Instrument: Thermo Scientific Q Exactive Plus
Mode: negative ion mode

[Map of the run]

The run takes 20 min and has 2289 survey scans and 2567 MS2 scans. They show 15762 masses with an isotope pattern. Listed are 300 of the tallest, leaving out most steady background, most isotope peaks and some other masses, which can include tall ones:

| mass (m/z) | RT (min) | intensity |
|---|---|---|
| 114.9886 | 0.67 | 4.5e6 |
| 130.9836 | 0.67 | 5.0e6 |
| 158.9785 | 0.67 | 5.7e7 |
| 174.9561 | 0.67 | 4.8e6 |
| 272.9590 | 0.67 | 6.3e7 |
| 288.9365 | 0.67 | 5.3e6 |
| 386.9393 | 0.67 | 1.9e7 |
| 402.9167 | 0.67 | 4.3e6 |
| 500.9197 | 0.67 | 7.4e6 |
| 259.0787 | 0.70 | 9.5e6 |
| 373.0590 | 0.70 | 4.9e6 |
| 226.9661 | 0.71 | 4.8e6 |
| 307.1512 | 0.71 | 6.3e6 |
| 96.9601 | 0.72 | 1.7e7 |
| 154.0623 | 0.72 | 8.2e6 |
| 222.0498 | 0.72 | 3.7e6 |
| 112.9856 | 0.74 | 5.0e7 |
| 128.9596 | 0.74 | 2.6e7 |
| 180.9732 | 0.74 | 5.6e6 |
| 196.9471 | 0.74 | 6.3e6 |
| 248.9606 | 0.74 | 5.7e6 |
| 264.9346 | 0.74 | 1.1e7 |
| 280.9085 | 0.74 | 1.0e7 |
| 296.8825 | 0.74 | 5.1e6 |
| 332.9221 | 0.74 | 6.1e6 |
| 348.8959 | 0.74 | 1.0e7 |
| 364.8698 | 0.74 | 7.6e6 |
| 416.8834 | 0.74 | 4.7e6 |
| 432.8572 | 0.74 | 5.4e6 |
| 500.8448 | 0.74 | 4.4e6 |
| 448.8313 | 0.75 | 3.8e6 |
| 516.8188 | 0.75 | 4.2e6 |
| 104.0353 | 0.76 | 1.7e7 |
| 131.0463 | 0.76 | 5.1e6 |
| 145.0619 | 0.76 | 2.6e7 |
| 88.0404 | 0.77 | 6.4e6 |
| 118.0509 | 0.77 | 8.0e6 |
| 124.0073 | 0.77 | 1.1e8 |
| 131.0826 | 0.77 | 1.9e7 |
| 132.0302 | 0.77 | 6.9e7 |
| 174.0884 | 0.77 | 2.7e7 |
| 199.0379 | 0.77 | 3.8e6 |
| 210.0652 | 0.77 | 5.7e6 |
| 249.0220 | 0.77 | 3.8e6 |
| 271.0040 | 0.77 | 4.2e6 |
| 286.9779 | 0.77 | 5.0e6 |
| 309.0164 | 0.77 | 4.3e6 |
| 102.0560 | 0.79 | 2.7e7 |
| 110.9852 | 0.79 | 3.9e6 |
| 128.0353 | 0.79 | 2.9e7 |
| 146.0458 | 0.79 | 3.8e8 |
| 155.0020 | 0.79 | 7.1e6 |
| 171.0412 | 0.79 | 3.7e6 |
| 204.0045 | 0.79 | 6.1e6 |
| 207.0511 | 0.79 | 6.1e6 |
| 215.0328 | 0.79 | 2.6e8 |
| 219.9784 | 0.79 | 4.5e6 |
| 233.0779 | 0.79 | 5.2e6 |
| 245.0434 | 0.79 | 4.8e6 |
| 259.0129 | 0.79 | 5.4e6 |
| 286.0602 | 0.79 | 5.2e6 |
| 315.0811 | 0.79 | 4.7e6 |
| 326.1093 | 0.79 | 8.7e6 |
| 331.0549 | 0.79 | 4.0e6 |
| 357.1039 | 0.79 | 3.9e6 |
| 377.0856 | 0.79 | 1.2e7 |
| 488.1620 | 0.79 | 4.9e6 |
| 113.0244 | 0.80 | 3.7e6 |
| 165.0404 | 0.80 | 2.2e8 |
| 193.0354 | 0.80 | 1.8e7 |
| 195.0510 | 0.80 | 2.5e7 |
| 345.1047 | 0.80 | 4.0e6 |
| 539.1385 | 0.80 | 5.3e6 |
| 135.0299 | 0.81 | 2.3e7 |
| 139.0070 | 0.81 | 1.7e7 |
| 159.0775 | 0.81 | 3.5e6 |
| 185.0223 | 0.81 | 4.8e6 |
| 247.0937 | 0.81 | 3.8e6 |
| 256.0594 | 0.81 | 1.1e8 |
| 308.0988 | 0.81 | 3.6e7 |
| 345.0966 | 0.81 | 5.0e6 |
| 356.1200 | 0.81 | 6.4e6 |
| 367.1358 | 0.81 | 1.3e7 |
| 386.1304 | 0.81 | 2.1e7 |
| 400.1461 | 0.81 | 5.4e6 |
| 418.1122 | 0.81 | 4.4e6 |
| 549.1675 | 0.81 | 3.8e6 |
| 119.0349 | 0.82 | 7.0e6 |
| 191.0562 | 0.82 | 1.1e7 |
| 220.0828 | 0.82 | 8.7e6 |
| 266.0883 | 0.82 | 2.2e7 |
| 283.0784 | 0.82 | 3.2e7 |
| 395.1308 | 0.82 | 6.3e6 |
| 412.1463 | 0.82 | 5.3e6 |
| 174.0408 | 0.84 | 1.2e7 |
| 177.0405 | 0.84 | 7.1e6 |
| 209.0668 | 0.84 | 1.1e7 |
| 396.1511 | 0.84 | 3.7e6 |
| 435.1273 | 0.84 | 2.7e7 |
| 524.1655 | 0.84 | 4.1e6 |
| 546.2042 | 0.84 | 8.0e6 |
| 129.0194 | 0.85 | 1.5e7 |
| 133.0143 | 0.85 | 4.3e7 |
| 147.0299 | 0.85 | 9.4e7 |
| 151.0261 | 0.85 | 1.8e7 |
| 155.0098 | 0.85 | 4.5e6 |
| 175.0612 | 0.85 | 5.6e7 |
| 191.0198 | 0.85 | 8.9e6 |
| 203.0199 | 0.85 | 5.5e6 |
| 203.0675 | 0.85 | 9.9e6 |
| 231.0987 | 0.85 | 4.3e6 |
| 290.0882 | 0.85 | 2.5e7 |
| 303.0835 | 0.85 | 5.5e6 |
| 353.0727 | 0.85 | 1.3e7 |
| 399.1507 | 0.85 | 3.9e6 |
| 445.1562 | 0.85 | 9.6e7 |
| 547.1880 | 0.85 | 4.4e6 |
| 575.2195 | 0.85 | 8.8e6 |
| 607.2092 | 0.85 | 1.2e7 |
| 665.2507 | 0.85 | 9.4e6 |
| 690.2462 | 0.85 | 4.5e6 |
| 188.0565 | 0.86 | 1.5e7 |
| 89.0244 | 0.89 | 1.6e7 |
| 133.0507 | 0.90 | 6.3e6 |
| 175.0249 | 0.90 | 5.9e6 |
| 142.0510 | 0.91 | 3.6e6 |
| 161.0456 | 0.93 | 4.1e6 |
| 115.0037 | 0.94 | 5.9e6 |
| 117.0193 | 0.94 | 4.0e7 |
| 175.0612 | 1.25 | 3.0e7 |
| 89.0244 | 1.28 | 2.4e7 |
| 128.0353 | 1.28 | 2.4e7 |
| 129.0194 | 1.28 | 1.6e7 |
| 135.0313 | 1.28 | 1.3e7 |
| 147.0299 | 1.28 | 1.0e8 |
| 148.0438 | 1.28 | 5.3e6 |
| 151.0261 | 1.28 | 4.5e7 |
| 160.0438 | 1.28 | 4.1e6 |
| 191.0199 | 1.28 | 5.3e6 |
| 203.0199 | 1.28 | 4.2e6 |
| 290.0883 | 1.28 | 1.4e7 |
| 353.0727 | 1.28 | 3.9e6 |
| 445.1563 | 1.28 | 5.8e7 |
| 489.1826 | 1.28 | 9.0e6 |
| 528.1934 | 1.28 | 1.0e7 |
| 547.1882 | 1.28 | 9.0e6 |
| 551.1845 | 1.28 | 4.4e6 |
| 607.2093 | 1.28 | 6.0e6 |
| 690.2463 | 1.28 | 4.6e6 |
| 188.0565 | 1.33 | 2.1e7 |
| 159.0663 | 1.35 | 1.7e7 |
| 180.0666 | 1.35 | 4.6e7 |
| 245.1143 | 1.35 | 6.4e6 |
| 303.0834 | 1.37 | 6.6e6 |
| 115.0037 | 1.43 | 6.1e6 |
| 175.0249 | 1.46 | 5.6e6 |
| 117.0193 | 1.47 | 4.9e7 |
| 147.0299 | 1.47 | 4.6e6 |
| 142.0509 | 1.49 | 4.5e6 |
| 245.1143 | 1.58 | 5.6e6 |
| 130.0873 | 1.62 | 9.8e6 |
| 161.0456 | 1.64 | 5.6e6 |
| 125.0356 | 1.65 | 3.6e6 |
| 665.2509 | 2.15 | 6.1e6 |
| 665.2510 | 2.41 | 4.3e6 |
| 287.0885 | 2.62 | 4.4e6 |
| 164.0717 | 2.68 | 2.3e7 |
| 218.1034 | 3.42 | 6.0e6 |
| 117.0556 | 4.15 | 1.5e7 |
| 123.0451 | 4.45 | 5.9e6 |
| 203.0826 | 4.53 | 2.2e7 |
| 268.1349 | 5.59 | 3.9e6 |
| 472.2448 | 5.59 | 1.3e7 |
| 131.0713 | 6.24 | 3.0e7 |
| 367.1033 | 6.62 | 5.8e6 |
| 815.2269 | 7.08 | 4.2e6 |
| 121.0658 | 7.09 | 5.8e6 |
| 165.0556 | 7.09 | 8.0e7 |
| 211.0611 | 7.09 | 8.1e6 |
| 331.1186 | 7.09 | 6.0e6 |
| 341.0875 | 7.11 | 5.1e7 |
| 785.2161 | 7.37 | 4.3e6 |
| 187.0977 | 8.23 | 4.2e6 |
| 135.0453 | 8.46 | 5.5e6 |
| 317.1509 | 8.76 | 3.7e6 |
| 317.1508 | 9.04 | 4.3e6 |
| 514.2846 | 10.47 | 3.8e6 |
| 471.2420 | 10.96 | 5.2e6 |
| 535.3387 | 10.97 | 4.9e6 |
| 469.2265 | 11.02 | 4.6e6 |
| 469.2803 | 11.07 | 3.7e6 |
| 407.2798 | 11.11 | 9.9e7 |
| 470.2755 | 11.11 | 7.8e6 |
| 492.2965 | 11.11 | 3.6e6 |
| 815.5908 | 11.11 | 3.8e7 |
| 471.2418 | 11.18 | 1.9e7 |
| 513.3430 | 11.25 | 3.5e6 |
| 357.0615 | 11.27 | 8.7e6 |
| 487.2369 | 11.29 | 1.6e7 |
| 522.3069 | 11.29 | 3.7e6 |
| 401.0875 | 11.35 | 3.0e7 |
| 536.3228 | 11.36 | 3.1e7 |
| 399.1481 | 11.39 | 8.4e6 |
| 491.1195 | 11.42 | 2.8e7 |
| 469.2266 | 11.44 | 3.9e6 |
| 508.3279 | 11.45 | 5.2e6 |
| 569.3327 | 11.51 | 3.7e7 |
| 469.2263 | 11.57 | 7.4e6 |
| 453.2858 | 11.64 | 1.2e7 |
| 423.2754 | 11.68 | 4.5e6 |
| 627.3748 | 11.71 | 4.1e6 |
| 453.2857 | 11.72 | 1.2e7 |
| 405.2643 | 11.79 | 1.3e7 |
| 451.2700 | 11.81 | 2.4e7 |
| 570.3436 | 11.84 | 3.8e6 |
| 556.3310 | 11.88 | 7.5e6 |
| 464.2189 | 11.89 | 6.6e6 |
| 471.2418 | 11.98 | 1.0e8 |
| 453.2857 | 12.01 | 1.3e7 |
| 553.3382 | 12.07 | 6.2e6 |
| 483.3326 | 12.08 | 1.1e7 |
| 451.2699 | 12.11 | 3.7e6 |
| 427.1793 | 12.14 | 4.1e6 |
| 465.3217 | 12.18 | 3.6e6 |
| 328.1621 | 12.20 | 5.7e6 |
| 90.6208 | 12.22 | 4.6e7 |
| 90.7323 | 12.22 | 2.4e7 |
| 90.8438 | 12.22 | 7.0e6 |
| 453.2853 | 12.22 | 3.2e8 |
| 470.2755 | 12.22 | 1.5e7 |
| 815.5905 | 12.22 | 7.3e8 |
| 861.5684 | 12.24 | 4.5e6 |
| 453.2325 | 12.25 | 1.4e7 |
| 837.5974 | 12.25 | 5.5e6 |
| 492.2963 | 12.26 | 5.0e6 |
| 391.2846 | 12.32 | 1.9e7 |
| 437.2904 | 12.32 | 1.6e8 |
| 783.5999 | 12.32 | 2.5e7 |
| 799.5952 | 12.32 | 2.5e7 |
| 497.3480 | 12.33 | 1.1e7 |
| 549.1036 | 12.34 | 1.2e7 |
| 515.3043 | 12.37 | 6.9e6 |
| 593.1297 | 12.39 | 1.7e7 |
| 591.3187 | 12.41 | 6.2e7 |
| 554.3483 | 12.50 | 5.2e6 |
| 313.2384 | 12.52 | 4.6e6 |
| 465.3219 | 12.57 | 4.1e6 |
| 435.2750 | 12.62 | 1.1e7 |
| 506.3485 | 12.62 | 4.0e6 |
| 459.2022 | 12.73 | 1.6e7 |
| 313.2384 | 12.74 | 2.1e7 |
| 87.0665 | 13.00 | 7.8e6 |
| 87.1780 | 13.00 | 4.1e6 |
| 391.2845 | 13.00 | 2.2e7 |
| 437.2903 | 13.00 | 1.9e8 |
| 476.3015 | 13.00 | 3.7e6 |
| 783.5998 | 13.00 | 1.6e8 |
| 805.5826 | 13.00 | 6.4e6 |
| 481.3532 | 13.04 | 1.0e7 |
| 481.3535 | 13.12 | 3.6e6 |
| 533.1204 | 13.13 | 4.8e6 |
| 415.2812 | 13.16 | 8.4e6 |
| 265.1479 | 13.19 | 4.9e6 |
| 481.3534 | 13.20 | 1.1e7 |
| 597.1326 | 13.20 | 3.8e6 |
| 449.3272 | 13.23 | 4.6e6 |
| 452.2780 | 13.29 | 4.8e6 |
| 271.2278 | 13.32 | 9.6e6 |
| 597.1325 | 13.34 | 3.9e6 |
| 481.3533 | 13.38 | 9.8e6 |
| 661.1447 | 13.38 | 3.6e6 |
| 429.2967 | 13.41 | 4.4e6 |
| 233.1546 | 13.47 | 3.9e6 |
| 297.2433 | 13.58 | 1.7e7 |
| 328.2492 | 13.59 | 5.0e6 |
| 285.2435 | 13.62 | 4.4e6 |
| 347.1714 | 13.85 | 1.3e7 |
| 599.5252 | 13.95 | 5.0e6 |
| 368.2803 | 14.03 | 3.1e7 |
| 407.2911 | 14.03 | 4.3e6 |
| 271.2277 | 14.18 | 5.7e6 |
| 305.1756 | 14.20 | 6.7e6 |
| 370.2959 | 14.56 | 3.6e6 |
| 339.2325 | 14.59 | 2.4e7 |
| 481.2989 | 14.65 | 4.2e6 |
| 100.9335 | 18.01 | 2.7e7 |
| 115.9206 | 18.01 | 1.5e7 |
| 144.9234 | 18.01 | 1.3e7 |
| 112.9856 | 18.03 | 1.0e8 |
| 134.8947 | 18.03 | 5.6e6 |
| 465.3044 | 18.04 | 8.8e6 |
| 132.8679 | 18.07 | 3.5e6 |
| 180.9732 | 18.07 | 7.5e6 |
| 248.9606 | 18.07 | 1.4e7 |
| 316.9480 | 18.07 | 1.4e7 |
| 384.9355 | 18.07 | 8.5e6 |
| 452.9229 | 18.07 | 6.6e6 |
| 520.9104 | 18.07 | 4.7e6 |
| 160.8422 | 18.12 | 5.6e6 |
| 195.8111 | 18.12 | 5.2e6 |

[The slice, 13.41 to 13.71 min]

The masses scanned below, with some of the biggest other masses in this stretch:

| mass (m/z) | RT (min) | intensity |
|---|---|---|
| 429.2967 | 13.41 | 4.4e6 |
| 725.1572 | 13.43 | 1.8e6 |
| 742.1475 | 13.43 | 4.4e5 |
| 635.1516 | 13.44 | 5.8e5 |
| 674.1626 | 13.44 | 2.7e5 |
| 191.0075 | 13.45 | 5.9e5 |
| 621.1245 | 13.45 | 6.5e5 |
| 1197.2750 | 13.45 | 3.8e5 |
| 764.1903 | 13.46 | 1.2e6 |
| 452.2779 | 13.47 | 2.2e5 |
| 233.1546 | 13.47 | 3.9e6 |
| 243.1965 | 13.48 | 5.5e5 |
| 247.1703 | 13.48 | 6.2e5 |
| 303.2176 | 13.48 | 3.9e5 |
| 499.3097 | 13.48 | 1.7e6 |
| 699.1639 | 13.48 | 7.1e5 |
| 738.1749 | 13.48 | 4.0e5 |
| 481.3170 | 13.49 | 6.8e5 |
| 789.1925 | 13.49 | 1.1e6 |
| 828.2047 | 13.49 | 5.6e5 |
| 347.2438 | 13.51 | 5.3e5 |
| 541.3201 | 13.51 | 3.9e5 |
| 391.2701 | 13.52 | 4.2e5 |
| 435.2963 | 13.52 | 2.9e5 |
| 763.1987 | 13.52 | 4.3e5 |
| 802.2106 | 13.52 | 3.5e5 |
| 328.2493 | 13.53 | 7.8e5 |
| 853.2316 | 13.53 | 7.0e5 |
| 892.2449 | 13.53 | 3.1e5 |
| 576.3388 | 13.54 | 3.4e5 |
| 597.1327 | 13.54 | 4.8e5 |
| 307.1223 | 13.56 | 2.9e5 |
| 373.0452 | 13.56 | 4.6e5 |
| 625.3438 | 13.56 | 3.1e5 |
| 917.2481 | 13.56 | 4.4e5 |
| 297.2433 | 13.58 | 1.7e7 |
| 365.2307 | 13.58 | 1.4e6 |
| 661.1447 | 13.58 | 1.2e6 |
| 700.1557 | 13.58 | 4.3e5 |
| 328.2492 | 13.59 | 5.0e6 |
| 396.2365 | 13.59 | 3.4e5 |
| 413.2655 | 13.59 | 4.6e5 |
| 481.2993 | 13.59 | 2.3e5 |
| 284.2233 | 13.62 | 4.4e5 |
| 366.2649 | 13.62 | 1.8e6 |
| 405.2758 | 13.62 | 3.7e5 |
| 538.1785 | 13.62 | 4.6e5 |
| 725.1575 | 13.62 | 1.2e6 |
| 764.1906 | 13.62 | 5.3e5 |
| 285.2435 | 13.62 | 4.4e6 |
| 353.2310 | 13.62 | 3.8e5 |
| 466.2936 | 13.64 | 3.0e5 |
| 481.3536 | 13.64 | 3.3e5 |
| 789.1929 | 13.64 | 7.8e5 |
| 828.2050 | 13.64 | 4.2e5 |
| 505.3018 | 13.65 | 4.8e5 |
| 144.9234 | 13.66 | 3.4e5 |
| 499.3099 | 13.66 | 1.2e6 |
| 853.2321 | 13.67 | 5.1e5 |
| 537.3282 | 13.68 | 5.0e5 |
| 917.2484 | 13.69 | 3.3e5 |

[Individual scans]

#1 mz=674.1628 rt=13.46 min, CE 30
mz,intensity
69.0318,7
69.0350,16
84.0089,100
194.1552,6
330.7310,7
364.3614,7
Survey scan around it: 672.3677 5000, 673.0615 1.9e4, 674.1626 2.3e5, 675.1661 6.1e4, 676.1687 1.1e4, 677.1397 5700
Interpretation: No confident match or formula.

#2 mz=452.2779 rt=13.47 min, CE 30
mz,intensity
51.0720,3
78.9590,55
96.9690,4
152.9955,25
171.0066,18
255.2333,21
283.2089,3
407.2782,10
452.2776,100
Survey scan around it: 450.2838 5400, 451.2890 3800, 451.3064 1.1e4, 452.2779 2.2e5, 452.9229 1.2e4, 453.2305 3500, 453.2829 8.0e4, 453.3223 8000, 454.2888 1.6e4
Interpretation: [M-H]- of C21H44NO7P; probably GPNAE 16:0, CCCCCCCCCCCCCCCC(=O)NCCOP(=O)(O)OCC(O)CO or a near isomer.
Peak formulas, by exact mass:
  452.2776: C21H43NO7P- (precursor)
  255.2333: C16H31O2-
  171.0066: C3H8O6P-
  152.9955: C3H6O5P-
  96.9690: H2O4P-
  78.9590: O3P-

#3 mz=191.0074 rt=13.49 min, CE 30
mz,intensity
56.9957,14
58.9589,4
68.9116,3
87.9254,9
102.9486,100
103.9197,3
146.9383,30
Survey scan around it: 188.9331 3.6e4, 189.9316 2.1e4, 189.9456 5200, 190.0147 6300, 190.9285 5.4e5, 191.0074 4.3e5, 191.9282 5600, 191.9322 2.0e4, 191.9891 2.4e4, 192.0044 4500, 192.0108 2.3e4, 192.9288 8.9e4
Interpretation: Ion formula C6H4N2NaO4-; adduct and structure open. This ion alone may not settle the call. Some main peaks are unassigned, so the spectrum may be mixed. The spectrum may be mixed.

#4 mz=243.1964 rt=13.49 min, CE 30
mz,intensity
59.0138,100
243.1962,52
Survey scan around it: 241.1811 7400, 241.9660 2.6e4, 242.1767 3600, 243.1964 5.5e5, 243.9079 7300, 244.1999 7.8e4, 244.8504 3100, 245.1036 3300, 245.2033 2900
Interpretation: C14H27O3-; most likely C14H28O3 as [M-H]-. No structure assigned.
Peak formulas, by exact mass:
  243.1962: C14H27O3- (precursor)
  59.0138: C2H3O2-
Possible structures for C14H28O3 [M-H]- (probability):
  hydroxytetradecanoate, CCCCCCCCCCCC(O)CC(=O)O: 0.21
  something else: 0.79

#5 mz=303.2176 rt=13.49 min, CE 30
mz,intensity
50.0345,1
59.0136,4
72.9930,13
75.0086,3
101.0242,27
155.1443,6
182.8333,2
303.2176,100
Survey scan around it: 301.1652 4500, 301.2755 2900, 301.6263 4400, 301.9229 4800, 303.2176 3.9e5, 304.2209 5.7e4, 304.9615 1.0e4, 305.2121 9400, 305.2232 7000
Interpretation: C16H31O5-; most likely C16H32O5 as [M-H]-. No structure assigned. Class: Carboxylic acids and derivatives.
Peak formulas, by exact mass:
  303.2176: C16H31O5- (precursor)
  155.1443: C10H19O-
  101.0242: C4H5O3-
  75.0086: C2H3O3-
  72.9930: C2HO3-
  59.0136: C2H3O2-
Possible structures for C16H32O5 [M-H]- (probability):
  2-[2-(2-decoxyethoxy)ethoxy]acetic acid, CCCCCCCCCCOCCOCCOCC(=O)O (in silico): 0.19
  2-(1-decoxy-3-methoxypropan-2-yl)oxyacetic acid, CCCCCCCCCCOCC(COC)OCC(=O)O: 0.03
  CCCCCC(CCC)COCCOCCOCC(=O)O (in silico): 0.03
  something else: 0.75

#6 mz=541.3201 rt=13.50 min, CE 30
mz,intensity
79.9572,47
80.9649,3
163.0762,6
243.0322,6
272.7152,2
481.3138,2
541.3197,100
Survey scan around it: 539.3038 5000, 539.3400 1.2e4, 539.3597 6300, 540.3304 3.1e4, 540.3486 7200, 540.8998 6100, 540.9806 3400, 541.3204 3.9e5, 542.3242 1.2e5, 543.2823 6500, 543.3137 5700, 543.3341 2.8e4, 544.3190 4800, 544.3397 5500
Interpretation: Ion formula C29H49O7S-; adduct and structure open. Class: Prenol lipids.
Peak formulas, by exact mass:
  541.3197: C29H49O7S- (precursor)
  243.0322: C10H11O5S-
  163.0762: C10H11O2-
  80.9649: HO3S-

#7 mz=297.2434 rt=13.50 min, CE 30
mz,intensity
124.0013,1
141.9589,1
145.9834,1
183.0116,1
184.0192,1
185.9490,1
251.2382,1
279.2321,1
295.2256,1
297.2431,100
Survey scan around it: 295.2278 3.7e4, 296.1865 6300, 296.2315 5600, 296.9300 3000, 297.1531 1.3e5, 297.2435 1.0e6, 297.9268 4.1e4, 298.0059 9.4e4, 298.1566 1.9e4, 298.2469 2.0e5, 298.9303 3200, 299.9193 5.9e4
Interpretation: Ion formula C18H33O3-; adduct and structure open.

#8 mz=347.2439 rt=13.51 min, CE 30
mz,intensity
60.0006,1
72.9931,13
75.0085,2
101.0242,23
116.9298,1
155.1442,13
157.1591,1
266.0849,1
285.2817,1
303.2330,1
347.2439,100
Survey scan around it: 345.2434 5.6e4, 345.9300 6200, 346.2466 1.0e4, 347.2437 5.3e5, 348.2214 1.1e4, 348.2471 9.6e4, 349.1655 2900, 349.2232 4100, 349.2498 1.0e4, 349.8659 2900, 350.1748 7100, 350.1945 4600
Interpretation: [M-H]- of C18H36O6; probably 2-[2-[2-(2-decoxyethoxy)ethoxy]ethoxy]acetic acid, CCCCCCCCCCOCCOCCOCCOCC(=O)O or a near isomer.
Peak formulas, by exact mass:
  347.2439: C18H35O6- (precursor)
  157.1591: C10H21O-
  155.1442: C10H19O-
  101.0242: C4H5O3-
  75.0085: C2H3O3-
  72.9931: C2HO3-

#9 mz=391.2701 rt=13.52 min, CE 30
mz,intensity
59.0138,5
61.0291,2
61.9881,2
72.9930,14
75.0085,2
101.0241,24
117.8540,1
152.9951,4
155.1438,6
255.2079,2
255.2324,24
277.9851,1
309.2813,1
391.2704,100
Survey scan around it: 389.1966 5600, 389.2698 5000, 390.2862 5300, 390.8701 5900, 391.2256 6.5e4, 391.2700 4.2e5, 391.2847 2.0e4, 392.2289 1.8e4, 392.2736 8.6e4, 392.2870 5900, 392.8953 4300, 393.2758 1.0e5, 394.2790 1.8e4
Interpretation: Ion formula C20H39O7-; adduct and structure open. Class: Carboxylic acids and derivatives.
Peak formulas, by exact mass:
  391.2704: C20H39O7- (precursor)
  255.2324: C16H31O2-
  155.1438: C10H19O-
  101.0241: C4H5O3-
  75.0085: C2H3O3-
  72.9930: C2HO3-
  61.0291: C2H5O2-
  59.0138: C2H3O2-

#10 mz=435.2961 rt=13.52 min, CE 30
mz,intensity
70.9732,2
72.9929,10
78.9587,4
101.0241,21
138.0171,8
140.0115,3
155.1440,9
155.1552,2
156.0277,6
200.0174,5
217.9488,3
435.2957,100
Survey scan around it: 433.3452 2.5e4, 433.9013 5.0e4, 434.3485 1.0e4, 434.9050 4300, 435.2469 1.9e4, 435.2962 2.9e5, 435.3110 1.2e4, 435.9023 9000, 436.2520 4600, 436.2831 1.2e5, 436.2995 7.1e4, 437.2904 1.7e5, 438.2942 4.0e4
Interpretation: Formula candidates: C22H43O8- 0.81. Assuming C22H43O8-: fragment formulas: 155.1440 C10H19O-, 101.0241 C4H5O3-, 72.9929 C2HO3-.

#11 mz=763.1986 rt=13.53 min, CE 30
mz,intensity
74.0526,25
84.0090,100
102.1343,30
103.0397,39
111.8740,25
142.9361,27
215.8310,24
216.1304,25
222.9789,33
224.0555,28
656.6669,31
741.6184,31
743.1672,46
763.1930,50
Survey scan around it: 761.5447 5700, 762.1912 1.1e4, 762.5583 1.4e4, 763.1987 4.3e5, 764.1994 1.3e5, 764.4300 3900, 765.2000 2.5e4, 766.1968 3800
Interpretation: Unknown.

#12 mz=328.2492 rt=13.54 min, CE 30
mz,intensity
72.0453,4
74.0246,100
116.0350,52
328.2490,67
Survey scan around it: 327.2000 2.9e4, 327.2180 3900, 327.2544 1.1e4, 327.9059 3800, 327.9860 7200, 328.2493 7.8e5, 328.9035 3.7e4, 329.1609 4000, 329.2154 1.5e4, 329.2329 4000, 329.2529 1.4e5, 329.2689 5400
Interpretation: Ion formula C18H34NO4-; adduct and structure open.
Peak formulas, by exact mass:
  328.2490: C18H34NO4- (precursor)
  116.0350: C4H6NO3-
  74.0246: C2H4NO2-

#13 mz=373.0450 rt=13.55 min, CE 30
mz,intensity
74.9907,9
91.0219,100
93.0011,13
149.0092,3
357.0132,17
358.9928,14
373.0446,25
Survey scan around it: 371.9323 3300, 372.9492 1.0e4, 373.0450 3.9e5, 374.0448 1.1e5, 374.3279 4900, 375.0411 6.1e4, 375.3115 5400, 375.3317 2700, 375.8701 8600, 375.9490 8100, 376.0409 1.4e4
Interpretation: Formula candidates: C11H17O12S- 0.17.

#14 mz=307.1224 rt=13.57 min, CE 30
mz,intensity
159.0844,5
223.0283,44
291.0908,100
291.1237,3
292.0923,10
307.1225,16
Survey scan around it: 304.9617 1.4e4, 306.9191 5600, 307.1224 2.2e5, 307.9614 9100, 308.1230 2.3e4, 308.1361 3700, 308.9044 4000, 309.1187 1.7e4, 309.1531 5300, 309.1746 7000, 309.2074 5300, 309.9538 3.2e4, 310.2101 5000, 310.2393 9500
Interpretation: Formula candidates: C13H23O6S- 0.55. If right, neutral C13H24O6S, [M-H]-. Assuming C13H23O6S-: fragment formulas: 291.0908 C12H19O6S-, 223.0283 C7H11O6S-, 159.0844 C8H15OS-.

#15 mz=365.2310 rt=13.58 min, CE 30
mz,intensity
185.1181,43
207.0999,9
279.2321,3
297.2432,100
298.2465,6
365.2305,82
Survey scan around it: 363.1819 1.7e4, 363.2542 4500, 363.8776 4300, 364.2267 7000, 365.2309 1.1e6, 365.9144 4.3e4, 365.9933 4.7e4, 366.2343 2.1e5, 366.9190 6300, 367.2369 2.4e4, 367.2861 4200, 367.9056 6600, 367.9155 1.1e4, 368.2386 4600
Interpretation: Tentatively the lipid FA 18:1;O (C18H34O3, [M-H+HCOONa]-). This ion alone may not settle the call.
Peak formulas, by exact mass:
  365.2305: C19H34NaO5- (precursor)
  297.2432: C18H33O3- (loss of CHNaO2)
  207.0999: C10H16NaO3-
  185.1181: C10H17O3-

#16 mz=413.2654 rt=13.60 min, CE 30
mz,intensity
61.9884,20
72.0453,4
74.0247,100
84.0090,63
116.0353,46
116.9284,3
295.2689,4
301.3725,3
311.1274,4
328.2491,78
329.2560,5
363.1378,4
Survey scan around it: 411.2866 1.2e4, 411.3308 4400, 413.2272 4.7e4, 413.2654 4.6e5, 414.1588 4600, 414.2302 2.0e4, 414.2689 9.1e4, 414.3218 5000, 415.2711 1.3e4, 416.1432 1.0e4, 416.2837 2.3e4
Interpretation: Level 4: C21H37N2O6-.
Peak formulas, by exact mass:
  328.2491: C18H34NO4- (loss of C3H3NO2)
  116.0353: C4H6NO3-
  84.0090: C3H2NO2-
  74.0247: C2H4NO2-
  72.0453: C3H6NO-

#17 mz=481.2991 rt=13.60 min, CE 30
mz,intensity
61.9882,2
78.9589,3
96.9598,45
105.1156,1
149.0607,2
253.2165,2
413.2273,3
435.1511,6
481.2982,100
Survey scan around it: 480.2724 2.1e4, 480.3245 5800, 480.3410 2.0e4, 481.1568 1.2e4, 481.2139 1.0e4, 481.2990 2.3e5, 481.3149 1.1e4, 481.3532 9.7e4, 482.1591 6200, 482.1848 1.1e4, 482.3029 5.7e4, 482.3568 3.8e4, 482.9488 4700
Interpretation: [M-H]- of C27H46O5S; a weak lead is larsucosterol, CC(CCCC(C)(C)O)C1CCC2C3CC=C4CC(OS(=O)(=O)O)CCC4(C)C3CCC12C or something close to it. Class: Steroids and steroid derivatives.
Peak formulas, by exact mass:
  481.2982: C27H45O5S- (precursor)
  253.2165: C16H29O2-
  149.0607: C9H9O2-
  96.9598: HO4S-
Possible structures for C27H46O5S [M-H]- (probability):
  larsucosterol, CC(CCCC(C)(C)O)C1CCC2C3CC=C4CC(OS(=O)(=O)O)CCC4(C)C3CCC12C: 0.10
  hydroxycholesterol 24-sulfate, CC(C)C(CCC(C)C1CCC2C3CC=C4CC(O)CCC4(C)C3CCC12C)OS(=O)(=O)O: 0.06
  hydroxycholesterol 3-sulfate, CC(C)C(O)CCC(C)C1CCC2C3CC=C4CC(OS(=O)(=O)O)CCC4(C)C3CCC12C: 0.05
  something else: 0.79

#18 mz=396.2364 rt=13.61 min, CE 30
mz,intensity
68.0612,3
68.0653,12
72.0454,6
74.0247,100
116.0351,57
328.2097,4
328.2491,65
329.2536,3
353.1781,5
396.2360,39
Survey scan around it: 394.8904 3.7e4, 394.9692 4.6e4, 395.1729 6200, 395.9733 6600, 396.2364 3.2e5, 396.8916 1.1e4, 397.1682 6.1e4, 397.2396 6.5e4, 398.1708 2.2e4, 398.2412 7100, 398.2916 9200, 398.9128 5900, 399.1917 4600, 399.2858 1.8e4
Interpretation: [M-H+HCOONa]- of C18H35NO4; a weak lead is 3-hydroxyhexadecanoyl glycine, CCCCCCCCCCCCCC(O)CC(=O)NCC(=O)O or something close to it. This ion alone may not settle the call.
Peak formulas, by exact mass:
  396.2360: C19H35NNaO6- (precursor)
  328.2491: C18H34NO4- (loss of CHNaO2)
  328.2097: C15H31NNaO5- (loss of C4H4O)
  116.0351: C4H6NO3-
  74.0247: C2H4NO2-
  72.0454: C3H6NO-

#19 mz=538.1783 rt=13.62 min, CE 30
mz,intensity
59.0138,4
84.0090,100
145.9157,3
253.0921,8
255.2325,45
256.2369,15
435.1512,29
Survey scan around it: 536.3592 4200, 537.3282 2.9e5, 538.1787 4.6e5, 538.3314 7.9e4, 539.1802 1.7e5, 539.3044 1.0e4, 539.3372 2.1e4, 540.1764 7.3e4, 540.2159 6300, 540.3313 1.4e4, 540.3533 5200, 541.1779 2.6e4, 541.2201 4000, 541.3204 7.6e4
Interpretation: Formula candidates: C21H32NO15- 0.87; C22H36NO10S2- 0.08. Assuming C21H32NO15-: assigned product ions: 435.1512 C18H27O12-, 253.0921 C9H17O8-, 84.0090 C3H2NO2-.

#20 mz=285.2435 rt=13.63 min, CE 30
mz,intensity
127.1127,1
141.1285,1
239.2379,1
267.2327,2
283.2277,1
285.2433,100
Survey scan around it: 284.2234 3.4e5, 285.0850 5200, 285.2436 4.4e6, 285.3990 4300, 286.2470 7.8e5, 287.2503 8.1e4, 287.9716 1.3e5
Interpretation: Ion formula C17H33O3-; adduct and structure open.
Peak formulas, by exact mass:
  285.2433: C17H33O3- (precursor)
  267.2327: C17H31O2- (loss of H2O)
  239.2379: C16H31O- (loss of CH2O2)
  141.1285: C9H17O-
  127.1127: C8H15O-

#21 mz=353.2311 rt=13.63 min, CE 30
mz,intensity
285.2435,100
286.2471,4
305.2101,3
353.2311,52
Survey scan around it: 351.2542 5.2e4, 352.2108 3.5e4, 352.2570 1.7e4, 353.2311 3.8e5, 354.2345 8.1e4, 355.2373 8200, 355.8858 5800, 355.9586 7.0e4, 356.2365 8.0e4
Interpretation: [M-H+HCOONa]- of C17H34O3; a weak lead is 10-hydroxyheptadecanoic acid, CCCCCCCC(O)CCCCCCCCC(=O)O or something close to it. This ion alone may not settle the call.
Peak formulas, by exact mass:
  353.2311: C18H34NaO5- (precursor)
  285.2435: C17H33O3- (loss of CHNaO2)

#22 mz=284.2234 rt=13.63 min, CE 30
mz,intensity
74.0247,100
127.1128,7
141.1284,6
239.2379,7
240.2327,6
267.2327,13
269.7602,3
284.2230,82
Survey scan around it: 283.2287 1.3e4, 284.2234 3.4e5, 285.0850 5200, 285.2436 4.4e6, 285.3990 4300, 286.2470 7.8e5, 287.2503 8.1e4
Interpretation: [M-H]- of C16H31NO3; probably Gly-C14:0, CCCCCCCCCCCCCC(=O)NCC(=O)O or a near isomer. Class: Carboxylic acids and derivatives.
Peak formulas, by exact mass:
  284.2230: C16H30NO3- (precursor)
  240.2327: C15H30NO- (loss of CO2)
  141.1284: C9H17O-
  127.1128: C8H15O-
  74.0247: C2H4NO2-

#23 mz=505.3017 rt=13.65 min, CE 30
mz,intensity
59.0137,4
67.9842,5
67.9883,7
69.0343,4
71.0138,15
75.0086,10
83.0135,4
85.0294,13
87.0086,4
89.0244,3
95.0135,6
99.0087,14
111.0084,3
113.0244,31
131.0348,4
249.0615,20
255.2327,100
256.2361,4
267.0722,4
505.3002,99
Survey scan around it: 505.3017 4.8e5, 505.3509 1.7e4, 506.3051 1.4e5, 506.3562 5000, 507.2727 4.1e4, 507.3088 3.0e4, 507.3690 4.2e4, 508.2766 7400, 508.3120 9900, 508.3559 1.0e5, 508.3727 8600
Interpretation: Ion formula C25H45O10-; adduct and structure open. Class: Fatty Acyls.
Peak formulas, by exact mass:
  505.3002: C25H45O10- (precursor)
  267.0722: C9H15O9-
  255.2327: C16H31O2-
  249.0615: C9H13O8-
  131.0348: C5H7O4-
  113.0244: C5H5O3-
  99.0087: C4H3O3-
  95.0135: C5H3O2-
  85.0294: C4H5O2-
  75.0086: C2H3O3-
  71.0138: C3H3O2-
  69.0343: C4H5O-
  59.0137: C2H3O2-

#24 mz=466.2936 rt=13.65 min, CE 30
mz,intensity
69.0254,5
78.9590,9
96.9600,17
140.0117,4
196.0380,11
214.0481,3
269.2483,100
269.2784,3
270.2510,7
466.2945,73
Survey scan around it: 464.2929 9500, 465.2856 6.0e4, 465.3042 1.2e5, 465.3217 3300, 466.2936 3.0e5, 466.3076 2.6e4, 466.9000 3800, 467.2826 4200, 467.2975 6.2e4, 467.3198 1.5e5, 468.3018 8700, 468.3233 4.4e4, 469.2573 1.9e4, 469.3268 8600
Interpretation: Lipid: LPE 17:0 (C22H46NO7P, [M-H]-). The spectrum gives chain length, not branching or attachment site.
Peak formulas, by exact mass:
  466.2945: C22H45NO7P- (precursor)
  269.2483: C17H33O2-
  196.0380: C5H11NO5P-
  140.0117: C2H7NO4P-
  78.9590: O3P-

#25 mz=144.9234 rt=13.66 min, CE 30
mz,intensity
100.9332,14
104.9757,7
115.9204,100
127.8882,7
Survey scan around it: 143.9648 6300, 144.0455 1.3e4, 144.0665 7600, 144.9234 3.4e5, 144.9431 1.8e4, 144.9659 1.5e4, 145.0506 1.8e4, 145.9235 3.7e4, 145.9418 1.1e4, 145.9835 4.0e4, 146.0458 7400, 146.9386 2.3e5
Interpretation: Reads as inorganic or metal-containing ion.

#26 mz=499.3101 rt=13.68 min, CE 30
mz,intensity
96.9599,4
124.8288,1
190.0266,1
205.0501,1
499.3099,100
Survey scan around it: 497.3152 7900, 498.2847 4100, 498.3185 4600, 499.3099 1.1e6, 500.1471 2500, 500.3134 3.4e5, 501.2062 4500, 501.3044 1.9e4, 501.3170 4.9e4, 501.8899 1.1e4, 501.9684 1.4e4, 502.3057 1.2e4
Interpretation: Tentative composition C27H47O6S-.
Peak formulas, by exact mass:
  499.3099: C27H47O6S- (precursor)
  205.0501: C11H9O4-
  190.0266: C10H6O4-•
  96.9599: HO4S-
Possible structures for C27H48O6S [M-H]- (probability):
  CC(C)CCCC(C)C1CCC2C3CC(O)C4(O)CC(OS(=O)(=O)O)CCC4(C)C3CCC12C: 0.27
  CC(C)C(CCC(C)C1CCC2C3C(O)CC4CC(O)CCC4(C)C3CCC12C)OS(=O)(=O)O: 0.06
  CCC1C(O)C2C3CCC(C(C)CCC(C)OS(=O)(=O)O)C3(C)CCC2C2(C)CCC(O)CC12: 0.05
  CC(CCC(O)(OS(=O)(=O)O)C(C)C)C1CCC2C3C(O)CC4CCCCC4(C)C3CCC12C: 0.05
  CC(C)C(CCC(C)C1CCC2C3CCC4C(O)CC(O)CC4(C)C3CCC12C)OS(=O)(=O)O: 0.04
  something else: 0.53

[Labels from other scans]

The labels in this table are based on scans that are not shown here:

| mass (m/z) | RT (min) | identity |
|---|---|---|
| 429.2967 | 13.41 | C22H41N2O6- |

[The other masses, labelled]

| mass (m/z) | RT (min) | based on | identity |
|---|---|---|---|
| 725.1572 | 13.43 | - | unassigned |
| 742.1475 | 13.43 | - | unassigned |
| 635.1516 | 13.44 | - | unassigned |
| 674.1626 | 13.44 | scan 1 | unassigned |
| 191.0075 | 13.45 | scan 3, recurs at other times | probably C6H4N2NaO4- (the spectrum may be mixed) (perhaps background, or a peak's tail) |
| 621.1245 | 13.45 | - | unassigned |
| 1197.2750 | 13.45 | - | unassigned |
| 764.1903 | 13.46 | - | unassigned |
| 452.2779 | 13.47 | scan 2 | likely GPNAE 16:0 or an isomer, C21H44NO7P [M-H]- |
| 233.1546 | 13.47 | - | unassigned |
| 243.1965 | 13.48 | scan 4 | probably C14H28O3 [M-H]- |
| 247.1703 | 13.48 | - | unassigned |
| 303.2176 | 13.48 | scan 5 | probably C16H32O5 [M-H]- |
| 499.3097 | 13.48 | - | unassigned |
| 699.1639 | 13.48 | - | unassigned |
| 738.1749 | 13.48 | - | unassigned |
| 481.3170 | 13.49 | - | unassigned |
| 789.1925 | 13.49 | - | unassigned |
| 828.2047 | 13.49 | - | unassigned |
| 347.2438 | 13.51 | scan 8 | likely 2-[2-[2-(2-decoxyethoxy)ethoxy]ethoxy]acetic acid or an isomer, C18H36O6 [M-H]-, usually a lab contaminant |
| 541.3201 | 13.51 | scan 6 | C29H49O7S- |
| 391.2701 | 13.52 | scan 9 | C20H39O7- |
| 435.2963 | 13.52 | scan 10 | unassigned |
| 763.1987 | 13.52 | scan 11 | unassigned |
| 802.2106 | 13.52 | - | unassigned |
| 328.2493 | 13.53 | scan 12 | C18H34NO4- |
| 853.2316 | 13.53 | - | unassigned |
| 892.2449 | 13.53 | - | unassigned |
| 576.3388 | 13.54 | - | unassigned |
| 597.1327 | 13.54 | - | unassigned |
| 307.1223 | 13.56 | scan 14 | unassigned |
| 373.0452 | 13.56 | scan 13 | unassigned |
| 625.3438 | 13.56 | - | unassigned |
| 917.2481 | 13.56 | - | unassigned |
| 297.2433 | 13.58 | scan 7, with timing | probably [M-H]- of the molecule that gives 365.2307 (tentatively FA 18:1;O) |
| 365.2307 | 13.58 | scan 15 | tentatively FA 18:1;O, C18H34O3 [M-H+HCOONa]- |
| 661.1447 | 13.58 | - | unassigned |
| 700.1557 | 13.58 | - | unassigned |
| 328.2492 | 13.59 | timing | probably [M-H]- of the molecule that gives 396.2365 (tentatively 3-hydroxyhexadecanoyl glycine or an isomer) |
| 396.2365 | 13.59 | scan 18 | tentatively 3-hydroxyhexadecanoyl glycine or an isomer, C18H35NO4 [M-H+HCOONa]- |
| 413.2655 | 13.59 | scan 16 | C21H37N2O6- |
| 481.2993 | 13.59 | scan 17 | tentatively larsucosterol or an isomer, C27H46O5S [M-H]- |
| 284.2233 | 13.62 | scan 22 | likely Gly-C14:0 or an isomer, C16H31NO3 [M-H]- |
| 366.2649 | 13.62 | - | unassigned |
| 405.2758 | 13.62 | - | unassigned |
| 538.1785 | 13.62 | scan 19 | unassigned |
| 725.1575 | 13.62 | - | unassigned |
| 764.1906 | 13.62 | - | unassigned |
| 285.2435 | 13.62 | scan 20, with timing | probably [M-H]- of the molecule that gives 353.2310 (tentatively 10-hydroxyheptadecanoic acid or an isomer) |
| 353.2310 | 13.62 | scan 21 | tentatively 10-hydroxyheptadecanoic acid or an isomer, C17H34O3 [M-H+HCOONa]- |
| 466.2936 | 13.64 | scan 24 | LPE 17:0, C22H46NO7P [M-H]- |
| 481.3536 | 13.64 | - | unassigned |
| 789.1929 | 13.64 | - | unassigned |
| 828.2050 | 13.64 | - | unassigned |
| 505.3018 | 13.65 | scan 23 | C25H45O10- |
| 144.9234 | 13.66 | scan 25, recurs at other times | probably an inorganic or metal-containing ion (perhaps background, or a peak's tail) |
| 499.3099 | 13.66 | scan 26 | tentatively C27H47O6S- |
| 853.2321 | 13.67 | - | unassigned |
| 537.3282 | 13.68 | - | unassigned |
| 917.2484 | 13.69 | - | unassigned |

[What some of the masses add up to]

- At 13.58 min, 2 masses probably come from one molecule, tentatively FA 18:1;O (C18H34O3): 365.2307 [M-H+HCOONa]- and 297.2433 [M-H]-.
- At 13.59 min, 2 masses probably come from one molecule, tentatively 3-hydroxyhexadecanoyl glycine or an isomer (C18H35NO4): 396.2365 [M-H+HCOONa]- and 328.2492 [M-H]-.
- At 13.62 min, 2 masses probably come from one molecule, tentatively 10-hydroxyheptadecanoic acid or an isomer (C17H34O3): 353.2310 [M-H+HCOONa]- and 285.2435 [M-H]-.